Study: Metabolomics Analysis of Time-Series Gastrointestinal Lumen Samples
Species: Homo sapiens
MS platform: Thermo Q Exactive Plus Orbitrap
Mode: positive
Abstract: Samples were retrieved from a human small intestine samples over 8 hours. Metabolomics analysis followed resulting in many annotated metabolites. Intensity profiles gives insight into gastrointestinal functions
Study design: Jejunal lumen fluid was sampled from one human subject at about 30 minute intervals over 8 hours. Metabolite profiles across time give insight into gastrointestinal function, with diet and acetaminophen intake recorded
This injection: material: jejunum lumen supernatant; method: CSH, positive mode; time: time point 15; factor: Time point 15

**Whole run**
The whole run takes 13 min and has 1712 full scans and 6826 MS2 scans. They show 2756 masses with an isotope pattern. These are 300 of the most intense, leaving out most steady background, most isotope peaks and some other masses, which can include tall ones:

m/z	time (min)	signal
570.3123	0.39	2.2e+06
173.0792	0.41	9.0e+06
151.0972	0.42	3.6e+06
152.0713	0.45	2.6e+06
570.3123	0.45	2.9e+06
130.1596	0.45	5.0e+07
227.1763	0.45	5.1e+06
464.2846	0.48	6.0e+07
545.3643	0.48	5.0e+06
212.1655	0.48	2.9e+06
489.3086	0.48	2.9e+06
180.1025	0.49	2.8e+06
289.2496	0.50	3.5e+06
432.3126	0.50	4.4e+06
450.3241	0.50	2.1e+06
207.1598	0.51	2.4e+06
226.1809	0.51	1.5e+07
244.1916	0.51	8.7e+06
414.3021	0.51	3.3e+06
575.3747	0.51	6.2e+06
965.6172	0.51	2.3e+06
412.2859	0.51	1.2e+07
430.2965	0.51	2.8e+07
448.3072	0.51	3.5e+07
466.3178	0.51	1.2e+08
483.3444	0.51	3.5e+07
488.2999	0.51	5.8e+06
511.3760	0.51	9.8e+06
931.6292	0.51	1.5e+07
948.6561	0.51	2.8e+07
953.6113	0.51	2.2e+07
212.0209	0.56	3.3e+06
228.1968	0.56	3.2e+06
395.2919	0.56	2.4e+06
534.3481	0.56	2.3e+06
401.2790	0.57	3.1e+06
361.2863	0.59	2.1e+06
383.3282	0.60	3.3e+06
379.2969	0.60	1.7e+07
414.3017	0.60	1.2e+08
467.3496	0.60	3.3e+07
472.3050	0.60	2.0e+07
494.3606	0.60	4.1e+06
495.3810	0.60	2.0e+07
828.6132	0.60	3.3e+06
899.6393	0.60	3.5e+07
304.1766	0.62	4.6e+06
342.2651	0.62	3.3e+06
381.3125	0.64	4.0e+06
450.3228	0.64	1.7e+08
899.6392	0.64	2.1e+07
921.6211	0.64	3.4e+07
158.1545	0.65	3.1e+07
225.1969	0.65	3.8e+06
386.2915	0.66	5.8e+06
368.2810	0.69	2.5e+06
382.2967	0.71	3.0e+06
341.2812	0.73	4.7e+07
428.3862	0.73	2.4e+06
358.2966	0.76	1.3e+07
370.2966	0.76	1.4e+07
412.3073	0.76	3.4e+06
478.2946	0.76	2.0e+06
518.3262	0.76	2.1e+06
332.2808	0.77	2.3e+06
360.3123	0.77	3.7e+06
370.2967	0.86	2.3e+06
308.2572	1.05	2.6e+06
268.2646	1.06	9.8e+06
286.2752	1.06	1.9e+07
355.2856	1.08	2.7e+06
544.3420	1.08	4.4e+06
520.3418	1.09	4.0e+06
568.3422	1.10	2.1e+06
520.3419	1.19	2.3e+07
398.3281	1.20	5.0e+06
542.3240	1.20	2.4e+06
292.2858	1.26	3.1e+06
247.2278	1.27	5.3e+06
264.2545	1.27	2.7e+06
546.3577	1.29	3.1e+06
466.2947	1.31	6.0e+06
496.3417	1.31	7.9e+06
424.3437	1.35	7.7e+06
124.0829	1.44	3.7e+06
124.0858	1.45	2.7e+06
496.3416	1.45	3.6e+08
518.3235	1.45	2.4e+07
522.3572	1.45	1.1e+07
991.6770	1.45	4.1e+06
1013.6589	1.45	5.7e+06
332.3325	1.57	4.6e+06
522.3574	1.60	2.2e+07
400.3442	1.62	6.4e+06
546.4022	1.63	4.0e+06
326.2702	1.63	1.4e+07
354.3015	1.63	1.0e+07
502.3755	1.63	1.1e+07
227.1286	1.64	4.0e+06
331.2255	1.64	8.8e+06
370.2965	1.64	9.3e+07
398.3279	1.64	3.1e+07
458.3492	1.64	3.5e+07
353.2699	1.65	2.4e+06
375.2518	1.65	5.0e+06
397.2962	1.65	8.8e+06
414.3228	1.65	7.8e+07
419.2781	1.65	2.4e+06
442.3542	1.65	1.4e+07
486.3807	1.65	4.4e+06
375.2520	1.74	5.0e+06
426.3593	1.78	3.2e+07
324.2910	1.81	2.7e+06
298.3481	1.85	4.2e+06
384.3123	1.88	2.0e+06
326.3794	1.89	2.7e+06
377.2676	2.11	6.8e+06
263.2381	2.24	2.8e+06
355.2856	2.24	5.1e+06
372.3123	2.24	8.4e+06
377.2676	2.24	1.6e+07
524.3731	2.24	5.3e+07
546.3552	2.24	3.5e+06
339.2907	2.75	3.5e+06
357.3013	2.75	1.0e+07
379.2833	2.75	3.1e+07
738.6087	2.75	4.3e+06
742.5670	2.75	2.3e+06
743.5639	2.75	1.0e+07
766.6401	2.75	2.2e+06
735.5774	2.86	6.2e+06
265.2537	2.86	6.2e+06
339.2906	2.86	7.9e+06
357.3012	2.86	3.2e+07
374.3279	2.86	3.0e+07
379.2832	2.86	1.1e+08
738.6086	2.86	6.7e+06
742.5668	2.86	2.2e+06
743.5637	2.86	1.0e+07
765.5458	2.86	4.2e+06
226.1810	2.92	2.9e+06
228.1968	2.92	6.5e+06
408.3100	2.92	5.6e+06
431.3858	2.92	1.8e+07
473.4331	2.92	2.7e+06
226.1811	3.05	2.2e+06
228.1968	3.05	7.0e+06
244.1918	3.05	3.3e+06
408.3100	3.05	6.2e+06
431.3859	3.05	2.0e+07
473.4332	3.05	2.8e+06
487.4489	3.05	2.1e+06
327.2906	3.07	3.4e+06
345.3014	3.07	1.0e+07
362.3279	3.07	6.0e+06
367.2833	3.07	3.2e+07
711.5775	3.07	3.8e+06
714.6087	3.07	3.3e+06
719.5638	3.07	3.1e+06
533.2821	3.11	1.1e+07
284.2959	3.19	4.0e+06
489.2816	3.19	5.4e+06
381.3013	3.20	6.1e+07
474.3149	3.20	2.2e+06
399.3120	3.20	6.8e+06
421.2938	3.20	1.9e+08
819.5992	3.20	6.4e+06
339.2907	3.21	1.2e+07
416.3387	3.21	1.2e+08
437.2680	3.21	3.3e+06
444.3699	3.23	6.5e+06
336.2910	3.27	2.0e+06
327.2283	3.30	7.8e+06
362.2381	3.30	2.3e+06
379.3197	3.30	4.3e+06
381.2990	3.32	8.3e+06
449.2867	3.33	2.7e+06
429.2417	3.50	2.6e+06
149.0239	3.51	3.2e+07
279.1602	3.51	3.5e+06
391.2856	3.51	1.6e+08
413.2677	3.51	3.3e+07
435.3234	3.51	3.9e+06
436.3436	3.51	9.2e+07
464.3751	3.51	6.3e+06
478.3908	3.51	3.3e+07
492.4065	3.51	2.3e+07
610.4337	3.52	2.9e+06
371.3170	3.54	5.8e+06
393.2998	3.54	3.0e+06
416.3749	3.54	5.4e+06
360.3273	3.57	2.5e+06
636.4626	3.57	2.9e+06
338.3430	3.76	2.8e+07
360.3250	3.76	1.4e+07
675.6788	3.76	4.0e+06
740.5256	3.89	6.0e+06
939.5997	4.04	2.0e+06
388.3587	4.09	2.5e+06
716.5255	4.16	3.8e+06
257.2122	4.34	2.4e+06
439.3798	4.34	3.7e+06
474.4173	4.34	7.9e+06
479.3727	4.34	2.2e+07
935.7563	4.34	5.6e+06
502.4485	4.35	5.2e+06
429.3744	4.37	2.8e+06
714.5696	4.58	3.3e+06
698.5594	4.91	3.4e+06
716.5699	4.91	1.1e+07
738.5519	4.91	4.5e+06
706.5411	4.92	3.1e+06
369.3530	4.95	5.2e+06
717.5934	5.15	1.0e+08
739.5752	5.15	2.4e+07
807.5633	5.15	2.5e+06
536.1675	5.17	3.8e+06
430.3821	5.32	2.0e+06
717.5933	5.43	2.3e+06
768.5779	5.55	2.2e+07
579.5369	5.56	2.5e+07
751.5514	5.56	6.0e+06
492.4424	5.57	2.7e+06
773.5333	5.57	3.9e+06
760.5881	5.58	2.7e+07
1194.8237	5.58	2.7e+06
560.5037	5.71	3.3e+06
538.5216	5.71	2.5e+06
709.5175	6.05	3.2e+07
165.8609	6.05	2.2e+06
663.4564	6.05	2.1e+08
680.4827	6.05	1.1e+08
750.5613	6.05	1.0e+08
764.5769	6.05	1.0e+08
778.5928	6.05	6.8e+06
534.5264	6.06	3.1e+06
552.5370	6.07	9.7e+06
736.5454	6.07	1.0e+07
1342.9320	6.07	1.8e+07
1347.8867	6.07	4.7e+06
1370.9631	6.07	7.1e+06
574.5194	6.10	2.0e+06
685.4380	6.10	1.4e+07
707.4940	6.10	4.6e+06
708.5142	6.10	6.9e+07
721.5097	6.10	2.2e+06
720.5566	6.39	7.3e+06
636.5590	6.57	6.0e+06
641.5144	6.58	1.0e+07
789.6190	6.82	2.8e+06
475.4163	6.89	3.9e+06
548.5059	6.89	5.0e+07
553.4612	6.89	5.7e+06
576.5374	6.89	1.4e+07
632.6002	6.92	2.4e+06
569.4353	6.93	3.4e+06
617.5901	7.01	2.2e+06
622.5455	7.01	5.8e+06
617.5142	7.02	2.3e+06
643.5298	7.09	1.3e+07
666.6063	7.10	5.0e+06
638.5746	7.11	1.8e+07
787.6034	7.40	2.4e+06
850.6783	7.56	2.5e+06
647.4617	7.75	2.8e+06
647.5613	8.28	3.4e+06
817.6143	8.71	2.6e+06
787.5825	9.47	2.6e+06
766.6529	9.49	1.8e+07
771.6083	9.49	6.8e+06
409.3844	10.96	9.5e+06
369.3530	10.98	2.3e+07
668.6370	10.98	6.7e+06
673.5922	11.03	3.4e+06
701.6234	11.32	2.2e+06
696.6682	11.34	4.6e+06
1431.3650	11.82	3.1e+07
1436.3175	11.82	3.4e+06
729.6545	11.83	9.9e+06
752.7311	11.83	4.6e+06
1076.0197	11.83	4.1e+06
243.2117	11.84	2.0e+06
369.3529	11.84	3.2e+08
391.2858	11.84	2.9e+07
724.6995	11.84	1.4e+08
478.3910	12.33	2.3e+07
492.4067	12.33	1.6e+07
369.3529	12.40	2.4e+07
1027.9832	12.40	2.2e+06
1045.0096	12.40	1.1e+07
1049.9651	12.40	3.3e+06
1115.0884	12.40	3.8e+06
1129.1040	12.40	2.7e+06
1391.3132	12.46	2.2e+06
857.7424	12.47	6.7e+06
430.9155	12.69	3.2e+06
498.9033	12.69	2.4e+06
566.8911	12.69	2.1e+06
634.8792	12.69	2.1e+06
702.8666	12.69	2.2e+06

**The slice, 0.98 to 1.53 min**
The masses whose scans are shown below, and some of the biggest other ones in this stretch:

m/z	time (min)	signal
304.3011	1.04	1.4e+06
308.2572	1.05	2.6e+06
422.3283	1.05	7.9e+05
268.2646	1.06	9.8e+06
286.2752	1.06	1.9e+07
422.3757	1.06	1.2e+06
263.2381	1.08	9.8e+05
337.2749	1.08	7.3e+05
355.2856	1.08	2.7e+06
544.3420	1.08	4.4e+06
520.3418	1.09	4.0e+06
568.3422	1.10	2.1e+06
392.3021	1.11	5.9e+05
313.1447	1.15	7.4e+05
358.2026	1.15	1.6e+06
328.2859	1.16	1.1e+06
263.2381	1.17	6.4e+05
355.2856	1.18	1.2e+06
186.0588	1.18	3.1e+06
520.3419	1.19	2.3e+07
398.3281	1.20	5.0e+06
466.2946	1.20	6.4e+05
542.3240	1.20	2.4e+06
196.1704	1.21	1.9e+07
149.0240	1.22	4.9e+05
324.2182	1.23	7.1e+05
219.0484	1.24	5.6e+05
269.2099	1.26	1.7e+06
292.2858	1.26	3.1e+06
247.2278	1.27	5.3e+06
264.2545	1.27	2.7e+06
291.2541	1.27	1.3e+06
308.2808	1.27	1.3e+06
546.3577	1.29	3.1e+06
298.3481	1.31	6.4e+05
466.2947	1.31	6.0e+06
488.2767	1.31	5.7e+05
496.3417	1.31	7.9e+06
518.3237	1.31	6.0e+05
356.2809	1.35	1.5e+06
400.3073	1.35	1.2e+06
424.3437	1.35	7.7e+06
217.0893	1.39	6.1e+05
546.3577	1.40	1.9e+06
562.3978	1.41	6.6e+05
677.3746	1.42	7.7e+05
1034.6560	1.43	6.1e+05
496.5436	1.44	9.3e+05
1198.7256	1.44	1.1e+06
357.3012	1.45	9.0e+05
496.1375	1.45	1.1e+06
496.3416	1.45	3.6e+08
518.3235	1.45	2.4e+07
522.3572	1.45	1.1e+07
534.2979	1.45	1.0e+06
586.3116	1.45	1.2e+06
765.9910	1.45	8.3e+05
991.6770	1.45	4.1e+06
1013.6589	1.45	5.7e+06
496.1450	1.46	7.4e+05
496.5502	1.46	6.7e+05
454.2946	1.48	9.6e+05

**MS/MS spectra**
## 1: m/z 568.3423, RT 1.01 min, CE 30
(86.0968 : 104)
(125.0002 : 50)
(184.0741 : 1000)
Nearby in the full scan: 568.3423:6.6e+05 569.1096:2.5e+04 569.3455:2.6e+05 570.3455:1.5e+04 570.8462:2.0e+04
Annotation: Probably LPC 22:6, C30H50NO7P, as [M+H]+. Confidence 0.84.
Peak formulas, by exact mass:
- m/z 86.0968 C5H12N+
- m/z 125.0002 C2H6O4P+
- m/z 184.0741 C5H15NO4P+

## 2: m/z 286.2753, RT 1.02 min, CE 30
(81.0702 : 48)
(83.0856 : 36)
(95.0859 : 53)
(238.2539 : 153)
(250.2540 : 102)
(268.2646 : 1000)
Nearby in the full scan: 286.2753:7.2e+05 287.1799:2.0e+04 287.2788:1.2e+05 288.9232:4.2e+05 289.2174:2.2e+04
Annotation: Likely formula C17H35NO2 ([M+H]+, ion C17H36NO2+). Confidence 1.00. Class: Organooxygen compounds.
Peak formulas, by exact mass:
- m/z 81.0702 C6H9+
- m/z 95.0859 C7H11+
- m/z 238.2539 C16H32N+ (loss of CH4O2)
- m/z 250.2540 C17H32N+ (loss of 2 H2O)
- m/z 268.2646 C17H34NO+ (loss of H2O)

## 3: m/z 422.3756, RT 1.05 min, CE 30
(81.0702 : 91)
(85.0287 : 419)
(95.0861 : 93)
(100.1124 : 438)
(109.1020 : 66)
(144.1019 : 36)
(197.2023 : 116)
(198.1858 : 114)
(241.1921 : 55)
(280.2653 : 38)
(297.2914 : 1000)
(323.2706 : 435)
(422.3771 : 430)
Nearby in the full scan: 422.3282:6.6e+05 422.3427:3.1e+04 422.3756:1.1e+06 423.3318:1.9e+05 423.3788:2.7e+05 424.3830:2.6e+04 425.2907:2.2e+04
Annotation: Likely formula C25H47N3O2 ([M+H]+, ion C25H48N3O2+). Confidence 0.95.
Peak formulas, by exact mass:
- m/z 81.0702 C6H9+
- m/z 85.0287 C4H5O2+
- m/z 95.0861 C7H11+
- m/z 100.1124 C6H14N+
- m/z 109.1020 C8H13+
- m/z 197.2023 C12H25N2+
- m/z 198.1858 C12H24NO+
- m/z 241.1921 C13H25N2O2+
- m/z 297.2914 C18H37N2O+
- m/z 323.2706 C19H35N2O2+ (loss of C6H13N)
- m/z 422.3771 C25H48N3O2+ (precursor)
Possible structures for C25H47N3O2 [M+H]+ (probability):
- O=C(CCCCCCCCCCCNC(=O)NC1CCCCC1)NC1CCCCC1 (in silico) (23%)
- not listed (77%)

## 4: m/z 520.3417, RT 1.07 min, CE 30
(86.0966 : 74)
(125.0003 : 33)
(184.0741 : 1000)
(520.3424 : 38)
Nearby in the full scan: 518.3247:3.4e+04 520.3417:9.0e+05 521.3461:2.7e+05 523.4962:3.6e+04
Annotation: Likely formula C26H50NO7P ([M+H]+, ion C26H51NO7P+). Confidence 0.95. Class: Glycerophospholipids.
Peak formulas, by exact mass:
- m/z 86.0966 C5H12N+
- m/z 184.0741 C5H15NO4P+
- m/z 520.3424 C26H51NO7P+ (precursor)

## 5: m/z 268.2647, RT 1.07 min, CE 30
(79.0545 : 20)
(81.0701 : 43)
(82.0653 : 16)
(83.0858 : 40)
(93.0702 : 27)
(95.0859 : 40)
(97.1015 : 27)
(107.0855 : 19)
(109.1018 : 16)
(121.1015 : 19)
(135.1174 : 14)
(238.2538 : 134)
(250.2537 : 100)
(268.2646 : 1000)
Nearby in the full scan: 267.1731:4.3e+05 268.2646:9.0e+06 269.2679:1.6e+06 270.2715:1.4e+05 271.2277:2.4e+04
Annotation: Comes out with scan 2, and together they fit one molecule, C17H35NO2, as [M+H]+ there and [M+H-H2O]+ here. The ion is then C17H34NO+.
Peak formulas, by exact mass:
- m/z 79.0545 C6H7+
- m/z 81.0701 C6H9+
- m/z 82.0653 C5H8N+
- m/z 83.0858 C6H11+
- m/z 93.0702 C7H9+
- m/z 95.0859 C7H11+
- m/z 97.1015 C7H13+
- m/z 107.0855 C8H11+
- m/z 109.1018 C8H13+
- m/z 121.1015 C9H13+
- m/z 135.1174 C10H15+
- m/z 238.2538 C16H32N+ (loss of CH2O)
- m/z 250.2537 C17H32N+ (loss of H2O)
- m/z 268.2646 C17H34NO+ (precursor)

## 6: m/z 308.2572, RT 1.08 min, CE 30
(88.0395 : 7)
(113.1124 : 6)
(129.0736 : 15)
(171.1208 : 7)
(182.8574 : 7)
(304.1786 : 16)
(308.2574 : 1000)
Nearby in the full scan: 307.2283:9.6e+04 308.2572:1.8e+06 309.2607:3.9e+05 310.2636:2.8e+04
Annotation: Elutes with scan 2, and the two masses fit one molecule, C17H35NO2, as [M+H]+ there and [M+Na]+ here. That would make the ion C17H35NNaO2+.

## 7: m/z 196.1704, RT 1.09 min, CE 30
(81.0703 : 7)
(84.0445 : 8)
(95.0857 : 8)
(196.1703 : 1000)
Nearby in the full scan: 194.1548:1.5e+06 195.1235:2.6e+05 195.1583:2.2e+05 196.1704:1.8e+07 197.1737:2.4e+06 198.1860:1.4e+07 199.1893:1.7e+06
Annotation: Ion formula C12H22NO+; adduct and structure open. Confidence 1.00.
Peak formulas, by exact mass:
- m/z 81.0703 C6H9+
- m/z 84.0445 C4H6NO+
- m/z 95.0857 C7H11+
- m/z 196.1703 C12H22NO+ (precursor)

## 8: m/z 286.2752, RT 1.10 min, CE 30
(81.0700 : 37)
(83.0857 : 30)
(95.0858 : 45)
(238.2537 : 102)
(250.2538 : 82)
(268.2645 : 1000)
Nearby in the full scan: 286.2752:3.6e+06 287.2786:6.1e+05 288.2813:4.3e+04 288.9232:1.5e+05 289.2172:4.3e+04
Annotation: Likely formula C17H35NO2 ([M+H]+, ion C17H36NO2+). Confidence 1.00. Class: Organooxygen compounds.
Peak formulas, by exact mass:
- m/z 95.0858 C7H11+
- m/z 238.2537 C16H32N+ (loss of CH4O2)
- m/z 250.2538 C17H32N+ (loss of 2 H2O)
- m/z 268.2645 C17H34NO+ (loss of H2O)

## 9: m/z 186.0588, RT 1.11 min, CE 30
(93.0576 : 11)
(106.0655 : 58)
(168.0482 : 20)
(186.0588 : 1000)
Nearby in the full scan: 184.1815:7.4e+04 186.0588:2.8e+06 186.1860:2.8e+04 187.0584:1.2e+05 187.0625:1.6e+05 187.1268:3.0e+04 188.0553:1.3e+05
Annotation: Ion formula probably C8H12NO2S+. This spectrum alone may not be enough to confirm it. Confidence 0.74.
Peak formulas, by exact mass:
- m/z 93.0576 C6H7N+•
- m/z 106.0655 C7H8N+ (loss of CH4O2S)
- m/z 168.0482 C8H10NOS+ (loss of H2O)
- m/z 186.0588 C8H12NO2S+ (precursor)

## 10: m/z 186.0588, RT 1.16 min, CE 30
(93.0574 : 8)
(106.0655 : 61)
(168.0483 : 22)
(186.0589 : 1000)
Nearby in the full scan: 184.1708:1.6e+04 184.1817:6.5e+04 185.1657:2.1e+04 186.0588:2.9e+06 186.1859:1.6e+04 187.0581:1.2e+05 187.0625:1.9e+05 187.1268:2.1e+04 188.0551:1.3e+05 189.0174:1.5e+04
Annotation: Ion formula probably C8H12NO2S+. This spectrum alone may not be enough to confirm it. Confidence 0.73.
Peak formulas, by exact mass:
- m/z 93.0574 C6H7N+•
- m/z 106.0655 C7H8N+ (loss of CH4O2S)
- m/z 168.0483 C8H10NOS+ (loss of H2O)
- m/z 186.0589 C8H12NO2S+ (precursor)

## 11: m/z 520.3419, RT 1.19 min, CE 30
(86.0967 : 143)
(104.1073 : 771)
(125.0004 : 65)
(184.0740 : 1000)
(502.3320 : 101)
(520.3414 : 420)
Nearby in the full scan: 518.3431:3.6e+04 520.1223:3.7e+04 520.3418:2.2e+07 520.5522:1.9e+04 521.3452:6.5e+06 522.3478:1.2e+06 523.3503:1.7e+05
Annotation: Level 3: LPC 18:2 | C26H50NO7P | [M+H]+. The chain is known only by its carbons and double bonds.
Peak formulas, by exact mass:
- m/z 86.0967 C5H12N+
- m/z 104.1073 C5H14NO+
- m/z 125.0004 C2H6O4P+
- m/z 184.0740 C5H15NO4P+
- m/z 502.3320 C26H49NO6P+ (loss of H2O)
- m/z 520.3414 C26H51NO7P+ (precursor)

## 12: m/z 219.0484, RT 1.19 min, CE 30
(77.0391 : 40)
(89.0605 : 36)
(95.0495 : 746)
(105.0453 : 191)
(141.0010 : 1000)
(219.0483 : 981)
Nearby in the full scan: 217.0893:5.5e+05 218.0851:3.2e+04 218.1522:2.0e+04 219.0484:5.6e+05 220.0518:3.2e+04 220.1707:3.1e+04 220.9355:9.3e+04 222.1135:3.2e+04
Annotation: Likely Diphenylsulfone, O=S(=O)(c1ccccc1)c1ccccc1 (C12H10O2S, [M+H]+). Confidence 0.89. Class: Benzene and substituted derivatives.
Peak formulas, by exact mass:
- m/z 95.0495 C6H7O+
- m/z 141.0010 C6H5O2S+ (*S(=O)(=O)c1ccccc1)
- m/z 219.0483 C12H11O2S+ (precursor)
Possible structures for C12H10O2S [M+H]+ (probability):
- Diphenylsulfone, O=S(=O)(c1ccccc1)c1ccccc1 (89%)
- not listed (11%)

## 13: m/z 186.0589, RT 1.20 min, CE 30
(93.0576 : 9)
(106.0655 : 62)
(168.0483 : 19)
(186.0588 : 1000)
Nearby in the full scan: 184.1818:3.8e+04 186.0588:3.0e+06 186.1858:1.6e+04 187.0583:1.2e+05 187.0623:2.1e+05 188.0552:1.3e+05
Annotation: Ion formula probably C8H12NO2S+. This spectrum alone may not be enough to confirm it. Confidence 0.77.
Peak formulas, by exact mass:
- m/z 93.0576 C6H7N+•
- m/z 106.0655 C7H8N+ (loss of CH4O2S)
- m/z 168.0483 C8H10NOS+ (loss of H2O)
- m/z 186.0588 C8H12NO2S+ (precursor)

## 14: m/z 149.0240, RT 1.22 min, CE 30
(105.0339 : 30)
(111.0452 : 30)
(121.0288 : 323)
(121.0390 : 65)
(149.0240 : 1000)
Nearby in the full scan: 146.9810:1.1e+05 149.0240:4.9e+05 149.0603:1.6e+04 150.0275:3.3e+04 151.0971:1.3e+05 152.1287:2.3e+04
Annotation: Ion formula C8H5O3+; adduct and structure open. May be an in-source fragment. Confidence 1.00.
Peak formulas, by exact mass:
- m/z 105.0339 C7H5O+ (loss of CO2)
- m/z 121.0288 C7H5O2+ (loss of CO)
- m/z 149.0240 C8H5O3+ (precursor)

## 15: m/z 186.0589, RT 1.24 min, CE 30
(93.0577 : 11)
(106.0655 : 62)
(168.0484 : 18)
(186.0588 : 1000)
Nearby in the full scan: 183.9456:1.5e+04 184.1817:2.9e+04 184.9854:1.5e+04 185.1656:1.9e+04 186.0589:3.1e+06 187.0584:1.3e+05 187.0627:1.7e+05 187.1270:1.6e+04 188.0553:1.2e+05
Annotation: Ion formula probably C8H12NO2S+. This spectrum alone may not be enough to confirm it. Confidence 0.82.
Peak formulas, by exact mass:
- m/z 93.0577 C6H7N+•
- m/z 106.0655 C7H8N+ (loss of CH4O2S)
- m/z 168.0484 C8H10NOS+ (loss of H2O)
- m/z 186.0588 C8H12NO2S+ (precursor)

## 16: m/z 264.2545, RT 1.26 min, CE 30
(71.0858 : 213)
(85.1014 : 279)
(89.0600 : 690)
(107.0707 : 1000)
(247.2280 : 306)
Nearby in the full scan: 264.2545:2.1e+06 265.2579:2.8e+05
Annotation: Likely formula C14H30O3 ([M+NH4]+, ion C14H34NO3+). Confidence 0.98. Class: Organooxygen compounds.
Peak formulas, by exact mass:
- m/z 71.0858 C5H11+
- m/z 85.1014 C6H13+
- m/z 107.0707 C4H11O3+
- m/z 247.2280 C14H31O3+ (loss of NH3)
Possible structures for C14H30O3 [M+NH4]+ (probability):
- 2-(2-decoxyethoxy)ethanol, CCCCCCCCCCOCCOCCO (30%)
- 2-[2-(8-methylnonoxy)ethoxy]ethanol, CC(C)CCCCCCCOCCOCCO (7%)
- not listed (63%)

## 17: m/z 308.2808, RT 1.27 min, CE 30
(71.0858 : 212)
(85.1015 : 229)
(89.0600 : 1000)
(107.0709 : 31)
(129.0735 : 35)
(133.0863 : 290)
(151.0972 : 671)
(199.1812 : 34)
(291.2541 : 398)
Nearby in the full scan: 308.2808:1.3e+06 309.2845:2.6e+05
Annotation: Likely formula C16H34O4 ([M+NH4]+, ion C16H38NO4+). Confidence 0.96. Class: Organooxygen compounds.
Peak formulas, by exact mass:
- m/z 71.0858 C5H11+
- m/z 85.1015 C6H13+
- m/z 151.0972 C6H15O4+
- m/z 291.2541 C16H35O4+ (loss of NH3)
Possible structures for C16H34O4 [M+NH4]+ (probability):
- 2-[2-(2-decoxyethoxy)ethoxy]ethanol, CCCCCCCCCCOCCOCCOCCO (49%)
- 2-[2-[2-(8-methylnonoxy)ethoxy]ethoxy]ethanol, CC(C)CCCCCCCOCCOCCOCCO (14%)
- 2-[2-[2-(3-methylnonoxy)ethoxy]ethoxy]ethanol, CCCCCCC(C)CCOCCOCCOCCO (6%)
- 2-[2-[2-(7-methylnonoxy)ethoxy]ethoxy]ethanol, CCC(C)CCCCCCOCCOCCOCCO (4%)
- not listed (27%)

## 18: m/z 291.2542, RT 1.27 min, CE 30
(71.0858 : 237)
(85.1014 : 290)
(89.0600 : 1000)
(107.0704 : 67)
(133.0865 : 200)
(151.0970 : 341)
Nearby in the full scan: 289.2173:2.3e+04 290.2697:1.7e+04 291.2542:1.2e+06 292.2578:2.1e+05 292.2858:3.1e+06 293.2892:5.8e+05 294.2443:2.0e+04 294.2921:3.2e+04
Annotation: Appears at about the same time as scan 17, and together they fit one molecule, C16H34O4, as [M+NH4]+ there and [M+H]+ here. That would make the ion C16H35O4+.
Peak formulas, by exact mass:
- m/z 71.0858 C5H11+
- m/z 85.1014 C6H13+
- m/z 107.0704 C4H11O3+
- m/z 151.0970 C6H15O4+

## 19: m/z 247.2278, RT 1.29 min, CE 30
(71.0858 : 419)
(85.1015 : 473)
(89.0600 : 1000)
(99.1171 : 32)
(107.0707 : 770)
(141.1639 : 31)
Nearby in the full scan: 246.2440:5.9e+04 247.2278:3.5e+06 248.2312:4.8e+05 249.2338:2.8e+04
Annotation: Appears at about the same time as scan 16, and the two masses fit one molecule, C14H30O3, as [M+NH4]+ there and [M+H]+ here. That would make the ion C14H31O3+.
Peak formulas, by exact mass:
- m/z 71.0858 C5H11+
- m/z 85.1015 C6H13+
- m/z 107.0707 C4H11O3+

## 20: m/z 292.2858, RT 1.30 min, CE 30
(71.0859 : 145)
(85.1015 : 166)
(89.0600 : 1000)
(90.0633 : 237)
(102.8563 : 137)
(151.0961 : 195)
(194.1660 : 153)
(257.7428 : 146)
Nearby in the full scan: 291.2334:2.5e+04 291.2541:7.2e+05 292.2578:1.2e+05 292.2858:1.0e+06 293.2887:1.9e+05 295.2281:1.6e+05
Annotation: [M+NH4]+ of C16H34O3; a weak lead is 2-(2-dodecoxyethoxy)ethanol, CCCCCCCCCCCCOCCOCCO or something close to it. Confidence 0.65. Class: Organooxygen compounds.
Peak formulas, by exact mass:
- m/z 71.0859 C5H11+
- m/z 85.1015 C6H13+

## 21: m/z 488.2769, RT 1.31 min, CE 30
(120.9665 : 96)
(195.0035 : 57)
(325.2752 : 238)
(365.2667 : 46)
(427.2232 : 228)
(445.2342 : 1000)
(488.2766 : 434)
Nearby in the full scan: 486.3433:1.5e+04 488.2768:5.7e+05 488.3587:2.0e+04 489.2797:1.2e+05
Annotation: Likely formula C22H44NO7P ([M+Na]+, ion C22H44NNaO7P+). Confidence 0.99. Class: Glycerophospholipids.
Peak formulas, by exact mass:
- m/z 195.0035 C3H9NaO6P+
- m/z 325.2752 C20H37O3+
- m/z 365.2667 C20H38NaO4+
- m/z 427.2232 C20H37NaO6P+ (loss of C2H7NO)
- m/z 445.2342 C20H39NaO7P+ (loss of C2H5N)
- m/z 488.2766 C22H44NNaO7P+ (precursor)

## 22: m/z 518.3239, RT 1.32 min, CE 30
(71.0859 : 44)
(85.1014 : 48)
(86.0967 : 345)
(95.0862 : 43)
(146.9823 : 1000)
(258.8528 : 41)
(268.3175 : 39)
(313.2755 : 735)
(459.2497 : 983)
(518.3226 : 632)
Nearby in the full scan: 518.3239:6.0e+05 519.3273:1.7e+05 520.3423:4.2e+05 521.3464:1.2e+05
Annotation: Probably LPC 16:0, C24H50NO7P, as [M+Na]+. Confidence 0.70.
Peak formulas, by exact mass:
- m/z 71.0859 C5H11+
- m/z 85.1014 C6H13+
- m/z 86.0967 C5H12N+
- m/z 95.0862 C7H11+
- m/z 146.9823 C2H5NaO4P+
- m/z 313.2755 C19H37O3+
- m/z 459.2497 C21H41NaO7P+ (loss of C3H9N)
- m/z 518.3226 C24H50NNaO7P+ (precursor)

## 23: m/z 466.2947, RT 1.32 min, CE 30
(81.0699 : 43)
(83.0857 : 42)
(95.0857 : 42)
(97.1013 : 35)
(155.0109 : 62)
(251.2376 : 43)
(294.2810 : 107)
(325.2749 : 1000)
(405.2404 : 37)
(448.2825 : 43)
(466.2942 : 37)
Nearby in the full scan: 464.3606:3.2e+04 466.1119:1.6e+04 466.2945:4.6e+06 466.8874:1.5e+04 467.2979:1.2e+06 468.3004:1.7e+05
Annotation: Comes out with scan 21, and the two masses fit one molecule, C22H44NO7P, as [M+Na]+ there and [M+H]+ here. lysophosphatidylethanolamine; LPE 17:1; C22H44NO7P; [M+H]+. Double-bond position and branching are not determined.
Peak formulas, by exact mass:
- m/z 81.0699 C6H9+
- m/z 83.0857 C6H11+
- m/z 95.0857 C7H11+
- m/z 155.0109 C3H8O5P+
- m/z 251.2376 C17H31O+
- m/z 294.2810 C19H36NO+
- m/z 325.2749 C20H37O3+
- m/z 448.2825 C22H43NO6P+ (loss of H2O)
- m/z 466.2942 C22H45NO7P+ (precursor)

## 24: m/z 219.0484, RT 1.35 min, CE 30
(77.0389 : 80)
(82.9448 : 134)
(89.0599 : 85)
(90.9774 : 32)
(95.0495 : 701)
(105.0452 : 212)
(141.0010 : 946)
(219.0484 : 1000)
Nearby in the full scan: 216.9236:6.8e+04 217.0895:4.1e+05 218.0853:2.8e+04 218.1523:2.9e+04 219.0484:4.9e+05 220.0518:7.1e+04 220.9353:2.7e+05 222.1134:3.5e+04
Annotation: Ion formula C12H11O2S+; adduct and structure open. Confidence 1.00. Class: Benzene and substituted derivatives.
Peak formulas, by exact mass:
- m/z 77.0389 C6H5+
- m/z 95.0495 C6H7O+
- m/z 141.0010 C6H5O2S+ (loss of C6H6)
- m/z 219.0484 C12H11O2S+ (precursor)

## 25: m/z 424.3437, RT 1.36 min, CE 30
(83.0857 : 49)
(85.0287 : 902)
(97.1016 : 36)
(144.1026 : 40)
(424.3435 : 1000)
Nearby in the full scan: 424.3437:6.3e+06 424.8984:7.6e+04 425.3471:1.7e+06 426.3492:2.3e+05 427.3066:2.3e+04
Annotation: Ion formula C25H46NO4+; adduct and structure open. Confidence 1.00. Class: Fatty Acyls.
Peak formulas, by exact mass:
- m/z 83.0857 C6H11+
- m/z 85.0287 C4H5O2+
- m/z 144.1026 C7H14NO2+
- m/z 424.3435 C25H46NO4+ (precursor)

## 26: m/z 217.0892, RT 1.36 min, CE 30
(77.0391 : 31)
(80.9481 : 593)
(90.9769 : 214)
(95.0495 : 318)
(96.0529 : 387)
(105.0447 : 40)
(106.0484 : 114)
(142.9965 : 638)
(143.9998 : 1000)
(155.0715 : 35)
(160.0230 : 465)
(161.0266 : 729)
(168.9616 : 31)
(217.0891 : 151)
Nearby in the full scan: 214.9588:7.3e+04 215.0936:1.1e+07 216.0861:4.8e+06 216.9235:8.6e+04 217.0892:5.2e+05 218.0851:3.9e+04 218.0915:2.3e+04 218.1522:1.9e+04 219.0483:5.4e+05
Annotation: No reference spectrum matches. Formula: undetermined. Mass differences fit C4H8 to 161.0266. Small ions: 95.0495 C6H7O+.

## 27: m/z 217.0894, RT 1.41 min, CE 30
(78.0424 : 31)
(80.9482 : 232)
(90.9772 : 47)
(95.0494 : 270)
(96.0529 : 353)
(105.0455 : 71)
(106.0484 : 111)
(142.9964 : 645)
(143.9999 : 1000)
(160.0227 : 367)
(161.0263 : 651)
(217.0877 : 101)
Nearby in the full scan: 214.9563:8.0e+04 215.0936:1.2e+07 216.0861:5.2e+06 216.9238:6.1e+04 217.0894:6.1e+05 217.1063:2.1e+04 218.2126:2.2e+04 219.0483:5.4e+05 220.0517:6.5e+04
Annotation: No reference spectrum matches. Formula: undetermined. Mass differences fit C4H8 to 161.0263. Small ions: 95.0494 C6H7O+.

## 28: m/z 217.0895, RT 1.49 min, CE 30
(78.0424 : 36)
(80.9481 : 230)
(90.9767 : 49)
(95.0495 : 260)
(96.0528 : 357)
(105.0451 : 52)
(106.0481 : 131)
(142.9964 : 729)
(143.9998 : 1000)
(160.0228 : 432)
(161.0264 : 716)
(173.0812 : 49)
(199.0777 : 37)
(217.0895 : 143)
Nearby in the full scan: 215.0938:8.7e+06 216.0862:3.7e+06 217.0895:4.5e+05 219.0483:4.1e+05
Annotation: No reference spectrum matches. Formula: undetermined. Mass differences fit C4H8 to 161.0264. Small ions: 95.0495 C6H7O+.

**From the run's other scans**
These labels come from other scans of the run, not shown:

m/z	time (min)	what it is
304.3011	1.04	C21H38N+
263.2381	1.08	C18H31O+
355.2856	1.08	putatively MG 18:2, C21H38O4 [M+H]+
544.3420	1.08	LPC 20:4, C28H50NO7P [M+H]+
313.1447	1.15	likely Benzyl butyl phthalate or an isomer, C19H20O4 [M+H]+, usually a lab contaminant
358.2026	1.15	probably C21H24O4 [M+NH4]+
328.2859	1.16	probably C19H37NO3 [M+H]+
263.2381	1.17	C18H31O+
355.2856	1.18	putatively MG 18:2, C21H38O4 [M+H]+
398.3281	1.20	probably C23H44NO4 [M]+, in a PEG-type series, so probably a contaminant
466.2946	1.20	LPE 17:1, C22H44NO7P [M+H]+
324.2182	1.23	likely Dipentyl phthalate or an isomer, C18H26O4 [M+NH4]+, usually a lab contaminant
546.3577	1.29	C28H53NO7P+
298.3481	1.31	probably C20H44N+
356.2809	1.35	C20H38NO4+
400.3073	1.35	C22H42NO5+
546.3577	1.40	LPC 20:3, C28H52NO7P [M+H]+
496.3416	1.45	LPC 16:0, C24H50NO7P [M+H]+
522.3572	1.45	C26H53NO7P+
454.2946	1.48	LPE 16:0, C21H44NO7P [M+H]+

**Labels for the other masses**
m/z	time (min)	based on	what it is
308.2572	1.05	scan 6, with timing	probably [M+Na]+ of the molecule that gives 286.2752 (C17H35NO2)
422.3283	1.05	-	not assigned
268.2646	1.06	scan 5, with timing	probably [M+H-H2O]+ of the molecule that gives 286.2752 (C17H35NO2)
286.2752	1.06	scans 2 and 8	probably C17H35NO2 [M+H]+
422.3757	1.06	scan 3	probably C25H47N3O2 [M+H]+
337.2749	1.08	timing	probably [M+H-H2O]+ of the molecule that gives 355.2856 (putatively MG 18:2)
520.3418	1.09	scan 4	probably C26H50NO7P [M+H]+
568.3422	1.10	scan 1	likely LPC 22:6, C30H50NO7P [M+H]+
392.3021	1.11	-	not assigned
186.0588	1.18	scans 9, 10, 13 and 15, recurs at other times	tentatively C8H12NO2S+ (perhaps background, or a peak's tail)
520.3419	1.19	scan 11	LPC 18:2, C26H50NO7P [M+H]+
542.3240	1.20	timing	probably [M+Na]+ of the molecule that gives 520.3419 (LPC 18:2)
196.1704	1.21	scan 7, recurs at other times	C12H22NO+ (perhaps background, or a peak's tail)
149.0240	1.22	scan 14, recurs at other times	C8H5O3+ (perhaps background, or a peak's tail)
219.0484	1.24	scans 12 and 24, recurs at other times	likely Diphenylsulfone, C12H10O2S [M+H]+, usually a lab contaminant (perhaps background, or a peak's tail)
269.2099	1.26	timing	probably [M+Na]+ of the molecule that gives 264.2545 (C14H30O3)
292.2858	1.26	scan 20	tentatively 2-(2-dodecoxyethoxy)ethanol or an isomer, C16H34O3 [M+NH4]+, usually a lab contaminant
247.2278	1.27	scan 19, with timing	probably [M+H]+ of the molecule that gives 264.2545 (C14H30O3)
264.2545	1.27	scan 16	probably C14H30O3 [M+NH4]+
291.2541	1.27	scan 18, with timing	probably [M+H]+ of the molecule that gives 308.2808 (C16H34O4)
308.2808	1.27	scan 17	probably C16H34O4 [M+NH4]+
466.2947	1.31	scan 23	LPE 17:1, C22H44NO7P [M+H]+
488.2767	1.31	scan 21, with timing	probably [M+Na]+ of the molecule that gives 466.2947 (LPE 17:1)
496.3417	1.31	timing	probably [M+H]+ of the molecule that gives 518.3237 (likely LPC 16:0)
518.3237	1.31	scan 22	likely LPC 16:0, C24H50NO7P [M+Na]+
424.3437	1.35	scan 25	C25H46NO4+
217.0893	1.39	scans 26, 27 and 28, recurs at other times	not assigned (perhaps background, or a peak's tail)
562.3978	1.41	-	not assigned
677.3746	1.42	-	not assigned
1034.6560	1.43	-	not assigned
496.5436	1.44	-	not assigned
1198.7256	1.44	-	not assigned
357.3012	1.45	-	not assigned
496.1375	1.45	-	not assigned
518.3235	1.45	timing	probably [M+Na]+ of the molecule that gives 496.3416 (LPC 16:0)
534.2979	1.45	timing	probably [M+K]+ of the molecule that gives 496.3416 (LPC 16:0)
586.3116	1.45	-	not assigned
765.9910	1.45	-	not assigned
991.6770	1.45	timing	probably [2M+H]+ of the molecule that gives 496.3416 (LPC 16:0)
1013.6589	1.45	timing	probably [2M+Na]+ of the molecule that gives 496.3416 (LPC 16:0)
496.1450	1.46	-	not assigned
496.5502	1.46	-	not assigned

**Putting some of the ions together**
- At 1.06 min, 3 masses probably come from one molecule, C17H35NO2: 286.2752 [M+H]+, 308.2572 [M+Na]+ and 268.2646 [M+H-H2O]+.
- At 1.08 min, 2 masses probably come from one molecule, putatively MG 18:2 (C21H38O4): 355.2856 [M+H]+ and 337.2749 [M+H-H2O]+.
- At 1.19 min, 2 masses probably come from one molecule, LPC 18:2 (C26H50NO7P): 520.3419 [M+H]+ and 542.3240 [M+Na]+.
- At 1.27 min, 3 masses probably come from one molecule, C14H30O3: 264.2545 [M+NH4]+, 247.2278 [M+H]+ and 269.2099 [M+Na]+.
- At 1.27 min, 2 masses probably come from one molecule, C16H34O4: 308.2808 [M+NH4]+ and 291.2541 [M+H]+.
- At 1.31 min, 2 masses probably come from one molecule, LPE 17:1 (C22H44NO7P): 466.2947 [M+H]+ and 488.2767 [M+Na]+.
- At 1.31 min, 2 masses probably come from one molecule, likely LPC 16:0 (C24H50NO7P): 518.3237 [M+Na]+ and 496.3417 [M+H]+.
- At 1.45 min, 5 masses probably come from one molecule, LPC 16:0 (C24H50NO7P): 496.3416 [M+H]+, 518.3235 [M+Na]+, 534.2979 [M+K]+, 991.6770 [2M+H]+ and 1013.6589 [2M+Na]+.